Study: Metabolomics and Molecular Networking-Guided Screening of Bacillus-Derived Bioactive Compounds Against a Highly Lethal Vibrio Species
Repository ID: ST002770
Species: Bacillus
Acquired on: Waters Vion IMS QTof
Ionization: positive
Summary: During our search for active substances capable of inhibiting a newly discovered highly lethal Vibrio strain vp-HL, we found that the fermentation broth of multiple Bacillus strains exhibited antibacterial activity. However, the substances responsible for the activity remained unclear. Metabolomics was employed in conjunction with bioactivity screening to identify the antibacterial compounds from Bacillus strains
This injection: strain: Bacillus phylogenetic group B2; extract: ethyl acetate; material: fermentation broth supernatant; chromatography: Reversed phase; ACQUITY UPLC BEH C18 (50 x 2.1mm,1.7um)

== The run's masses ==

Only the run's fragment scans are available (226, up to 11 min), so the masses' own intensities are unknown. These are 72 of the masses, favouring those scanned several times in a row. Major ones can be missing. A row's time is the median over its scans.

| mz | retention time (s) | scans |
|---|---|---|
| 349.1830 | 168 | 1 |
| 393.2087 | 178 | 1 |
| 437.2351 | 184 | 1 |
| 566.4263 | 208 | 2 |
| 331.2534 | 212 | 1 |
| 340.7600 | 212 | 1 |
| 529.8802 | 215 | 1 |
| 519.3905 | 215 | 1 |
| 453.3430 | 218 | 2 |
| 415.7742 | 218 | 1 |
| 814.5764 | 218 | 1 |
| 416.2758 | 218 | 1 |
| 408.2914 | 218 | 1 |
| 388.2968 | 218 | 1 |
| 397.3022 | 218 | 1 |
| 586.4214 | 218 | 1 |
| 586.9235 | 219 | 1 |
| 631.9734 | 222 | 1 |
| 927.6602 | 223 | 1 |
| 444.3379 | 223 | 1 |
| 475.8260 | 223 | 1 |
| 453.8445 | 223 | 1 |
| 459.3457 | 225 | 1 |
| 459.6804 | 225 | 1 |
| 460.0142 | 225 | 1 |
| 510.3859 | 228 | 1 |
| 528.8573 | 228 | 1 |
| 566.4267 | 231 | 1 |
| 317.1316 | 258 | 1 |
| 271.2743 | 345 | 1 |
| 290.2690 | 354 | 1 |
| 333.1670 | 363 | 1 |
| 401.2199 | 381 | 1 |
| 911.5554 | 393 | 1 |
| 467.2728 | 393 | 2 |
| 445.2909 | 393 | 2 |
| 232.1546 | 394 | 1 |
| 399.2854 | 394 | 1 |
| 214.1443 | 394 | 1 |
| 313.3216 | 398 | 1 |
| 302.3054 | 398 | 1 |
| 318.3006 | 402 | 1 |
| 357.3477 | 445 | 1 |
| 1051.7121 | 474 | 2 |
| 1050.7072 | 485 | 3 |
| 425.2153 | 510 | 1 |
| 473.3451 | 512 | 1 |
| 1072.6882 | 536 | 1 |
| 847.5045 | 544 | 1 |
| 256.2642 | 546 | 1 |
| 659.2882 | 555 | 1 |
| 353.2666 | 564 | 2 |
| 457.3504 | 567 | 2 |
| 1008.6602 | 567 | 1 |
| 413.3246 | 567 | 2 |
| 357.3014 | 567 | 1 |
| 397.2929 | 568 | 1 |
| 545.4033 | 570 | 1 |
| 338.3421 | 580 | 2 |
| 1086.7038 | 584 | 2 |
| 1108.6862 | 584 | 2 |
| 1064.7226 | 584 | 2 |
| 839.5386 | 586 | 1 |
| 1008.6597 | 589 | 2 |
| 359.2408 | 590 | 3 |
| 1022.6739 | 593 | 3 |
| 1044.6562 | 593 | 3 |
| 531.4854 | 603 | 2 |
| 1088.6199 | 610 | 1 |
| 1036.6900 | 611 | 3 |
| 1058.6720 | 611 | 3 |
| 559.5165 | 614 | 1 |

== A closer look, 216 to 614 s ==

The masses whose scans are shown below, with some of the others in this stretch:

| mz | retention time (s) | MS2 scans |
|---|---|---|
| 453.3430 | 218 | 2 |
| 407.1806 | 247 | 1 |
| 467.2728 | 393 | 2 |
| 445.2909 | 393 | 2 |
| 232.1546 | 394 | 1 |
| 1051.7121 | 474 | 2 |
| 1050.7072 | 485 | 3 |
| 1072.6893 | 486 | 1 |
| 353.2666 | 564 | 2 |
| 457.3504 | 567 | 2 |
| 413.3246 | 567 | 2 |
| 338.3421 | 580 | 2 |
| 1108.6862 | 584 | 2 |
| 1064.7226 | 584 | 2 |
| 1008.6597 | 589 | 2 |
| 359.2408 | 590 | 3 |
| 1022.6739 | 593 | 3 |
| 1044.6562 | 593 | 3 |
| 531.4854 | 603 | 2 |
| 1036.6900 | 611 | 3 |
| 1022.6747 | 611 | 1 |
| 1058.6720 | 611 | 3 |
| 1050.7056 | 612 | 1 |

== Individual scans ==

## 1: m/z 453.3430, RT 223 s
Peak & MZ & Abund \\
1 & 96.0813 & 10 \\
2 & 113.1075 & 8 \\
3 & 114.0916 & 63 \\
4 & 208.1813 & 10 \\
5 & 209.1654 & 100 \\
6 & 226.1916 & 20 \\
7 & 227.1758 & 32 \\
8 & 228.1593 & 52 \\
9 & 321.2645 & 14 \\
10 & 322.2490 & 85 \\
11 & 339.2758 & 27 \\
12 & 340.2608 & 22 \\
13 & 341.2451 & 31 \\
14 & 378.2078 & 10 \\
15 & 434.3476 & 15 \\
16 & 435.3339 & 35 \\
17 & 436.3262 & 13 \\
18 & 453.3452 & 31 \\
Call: Composition C24H45N4O4+; not identified further. Confidence 0.99. Likely class: Lactams.
Peaks:
453.3452 = precursor
435.3339 = C24H43N4O3+ (loss of H2O)
341.2451 = C18H33N2O4+
339.2758 = C18H35N4O2+
322.2490 = C18H32N3O2+
321.2645 = C18H33N4O+
228.1593 = C12H22NO3+
227.1758 = C12H23N2O2+
226.1916 = C12H24N3O+
209.1654 = C12H21N2O+
208.1813 = C12H22N3+
114.0916 = C6H12NO+
113.1075 = C6H13N2+
96.0813 = C6H10N+

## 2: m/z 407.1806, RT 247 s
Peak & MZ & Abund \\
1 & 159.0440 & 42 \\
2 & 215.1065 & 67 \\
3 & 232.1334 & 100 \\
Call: Composition C20H27N2O7+; not identified further. This ion alone may not settle the call. Confidence 0.93.
Peaks:
232.1334 = C14H18NO2+
215.1065 = C14H15O2+
159.0440 = C10H7O2+

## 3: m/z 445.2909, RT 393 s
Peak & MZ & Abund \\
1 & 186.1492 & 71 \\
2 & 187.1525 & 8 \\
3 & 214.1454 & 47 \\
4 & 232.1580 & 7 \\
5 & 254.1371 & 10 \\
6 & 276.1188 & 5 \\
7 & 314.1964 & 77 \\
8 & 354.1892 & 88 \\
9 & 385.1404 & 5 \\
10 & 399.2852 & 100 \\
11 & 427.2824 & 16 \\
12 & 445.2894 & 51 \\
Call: Likely formula C22H40N2O7 ([M+H]+, ion C22H41N2O7+). This ion alone may not settle the call. Confidence 0.91.
Peaks:
445.2894 = precursor
427.2824 = C22H39N2O6+ (loss of H2O)
399.2852 = C21H39N2O5+ (loss of CH2O2)
314.1964 = C16H28NO5+
214.1454 = C14H18N2+•
186.1492 = C10H20NO2+

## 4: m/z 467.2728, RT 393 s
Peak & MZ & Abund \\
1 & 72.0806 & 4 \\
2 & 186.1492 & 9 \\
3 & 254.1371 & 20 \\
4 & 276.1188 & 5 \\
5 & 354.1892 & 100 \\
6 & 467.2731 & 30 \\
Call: Appears at about the same time as scan 3, and the two masses fit one molecule, C22H40N2O7, as [M+H]+ there and [M+Na]+ here. So this ion is probably C22H40N2NaO7+.
Peaks:
467.2731 = precursor
254.1371 = C11H21NNaO4+
186.1492 = C10H20NO2+
72.0806 = C4H10N+

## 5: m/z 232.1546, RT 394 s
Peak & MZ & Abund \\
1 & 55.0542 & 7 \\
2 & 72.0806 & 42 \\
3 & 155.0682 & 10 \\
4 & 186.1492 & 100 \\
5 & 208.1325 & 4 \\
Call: Composition C11H22NO4+; not identified further. Confidence 0.99. Likely class: Carboxylic acids and derivatives.
Peaks:
186.1492 = C10H20NO2+ (loss of CH2O2)
72.0806 = C4H10N+
55.0542 = C4H7+

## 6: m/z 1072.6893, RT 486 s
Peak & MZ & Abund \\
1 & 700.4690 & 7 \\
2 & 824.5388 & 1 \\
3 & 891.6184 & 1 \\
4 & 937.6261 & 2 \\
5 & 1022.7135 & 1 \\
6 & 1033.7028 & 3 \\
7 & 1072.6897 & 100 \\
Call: [M+Na]+ of C54H95N7O13; a weak lead is Surfactin D, CC(C)CCCCCCCCCCC1CC(=O)NC(CCC(=O)O)C(=O)NC(CC(C)C)C(=O)NC(CC(C)C)C(=O)NC(C(C)C)C(=O)NC(CC(=O)O)C(=O)NC(CC(C)C)C(=O)NC(CC(C)C)C(=O)O1 or something close to it. Confidence 0.67. Likely class: Peptidomimetics. This ion alone may not settle the call.

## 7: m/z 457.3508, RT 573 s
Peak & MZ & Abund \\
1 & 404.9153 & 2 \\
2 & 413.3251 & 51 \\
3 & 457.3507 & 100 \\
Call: Ion formula probably C24H50NaO6+. This scan alone may not settle the call.

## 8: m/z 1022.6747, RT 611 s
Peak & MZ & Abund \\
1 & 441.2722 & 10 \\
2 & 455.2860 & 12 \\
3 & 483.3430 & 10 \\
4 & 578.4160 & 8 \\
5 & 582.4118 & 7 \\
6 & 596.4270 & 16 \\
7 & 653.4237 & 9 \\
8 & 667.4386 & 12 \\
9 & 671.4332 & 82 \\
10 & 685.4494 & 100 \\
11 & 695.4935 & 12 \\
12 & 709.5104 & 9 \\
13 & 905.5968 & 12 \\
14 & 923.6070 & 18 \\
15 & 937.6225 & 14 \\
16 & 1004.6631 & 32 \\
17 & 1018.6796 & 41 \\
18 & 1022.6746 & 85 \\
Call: Composition C52H92N7O13+; not identified further. Confidence 1.00.
Peaks:
1022.6746 = precursor
1004.6631 = C52H90N7O12+ (loss of H2O)
937.6225 = C48H85N6O12+ (loss of C4H7NO)
923.6070 = C47H83N6O12+ (loss of C5H9NO)

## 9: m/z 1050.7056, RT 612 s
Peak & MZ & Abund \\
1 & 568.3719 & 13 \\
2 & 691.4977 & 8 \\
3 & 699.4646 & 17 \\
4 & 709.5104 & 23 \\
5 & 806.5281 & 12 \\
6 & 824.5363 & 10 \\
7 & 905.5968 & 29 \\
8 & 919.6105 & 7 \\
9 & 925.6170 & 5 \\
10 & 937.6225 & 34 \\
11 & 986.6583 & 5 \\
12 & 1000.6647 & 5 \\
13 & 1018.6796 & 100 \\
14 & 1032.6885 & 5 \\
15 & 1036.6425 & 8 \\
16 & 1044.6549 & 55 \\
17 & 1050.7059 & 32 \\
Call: Composition C54H96N7O13+; not identified further. Confidence 0.90.
Peaks:
1050.7059 = precursor
1018.6796 = C53H92N7O12+ (loss of CH4O)
1000.6647 = C53H90N7O11+
986.6583 = C52H88N7O11+
806.5281 = C42H72N5O10+

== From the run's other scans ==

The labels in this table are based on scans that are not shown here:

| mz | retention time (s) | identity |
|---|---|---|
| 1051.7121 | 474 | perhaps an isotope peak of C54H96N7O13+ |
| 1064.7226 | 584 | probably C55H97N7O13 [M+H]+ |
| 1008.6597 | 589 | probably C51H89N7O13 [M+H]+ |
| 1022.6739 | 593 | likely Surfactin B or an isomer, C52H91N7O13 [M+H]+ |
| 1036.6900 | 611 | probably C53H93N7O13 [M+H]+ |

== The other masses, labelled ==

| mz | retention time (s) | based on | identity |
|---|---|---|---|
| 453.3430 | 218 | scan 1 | C24H45N4O4+ |
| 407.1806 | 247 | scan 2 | probably C20H27N2O7+ |
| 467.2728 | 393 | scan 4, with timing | probably [M+Na]+ of the molecule that gives 445.2909 (C22H40N2O7) |
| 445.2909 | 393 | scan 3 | probably C22H40N2O7 [M+H]+ |
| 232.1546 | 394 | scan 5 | C11H22NO4+ |
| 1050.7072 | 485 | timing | probably [M+H]+ of the molecule that gives 1072.6893 (tentatively Surfactin D or an isomer) |
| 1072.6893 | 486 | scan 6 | tentatively Surfactin D or an isomer, C54H95N7O13 [M+Na]+ |
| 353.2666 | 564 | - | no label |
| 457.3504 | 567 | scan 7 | tentatively C24H50NaO6+, in a PEG-type series, so probably a contaminant |
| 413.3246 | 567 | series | likely an ethoxylated polymer, in a series with steps of C2H4O |
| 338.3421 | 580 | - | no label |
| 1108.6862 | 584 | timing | probably [M+2Na-H]+ of the molecule that gives 1064.7226 (C55H97N7O13) |
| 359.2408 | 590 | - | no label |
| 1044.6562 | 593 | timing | probably [M+Na]+ of the molecule that gives 1022.6739 (likely Surfactin B or an isomer) |
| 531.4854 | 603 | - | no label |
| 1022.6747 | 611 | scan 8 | C52H92N7O13+ |
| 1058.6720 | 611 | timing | probably [M+Na]+ of the molecule that gives 1036.6900 (C53H93N7O13) |
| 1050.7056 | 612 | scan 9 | C54H96N7O13+ |

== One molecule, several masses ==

- At 393 s, 2 masses probably come from one molecule, C22H40N2O7: 445.2909 [M+H]+ and 467.2728 [M+Na]+.
- At 486 s, 2 masses probably come from one molecule, tentatively Surfactin D or an isomer (C54H95N7O13): 1072.6893 [M+Na]+ and 1050.7072 [M+H]+.
- At 584 s, 2 masses probably come from one molecule, C55H97N7O13: 1064.7226 [M+H]+ and 1108.6862 [M+2Na-H]+.
- At 593 s, 2 masses probably come from one molecule, likely Surfactin B or an isomer (C52H91N7O13): 1022.6739 [M+H]+ and 1044.6562 [M+Na]+.
- At 611 s, 2 masses probably come from one molecule, C53H93N7O13: 1036.6900 [M+H]+ and 1058.6720 [M+Na]+.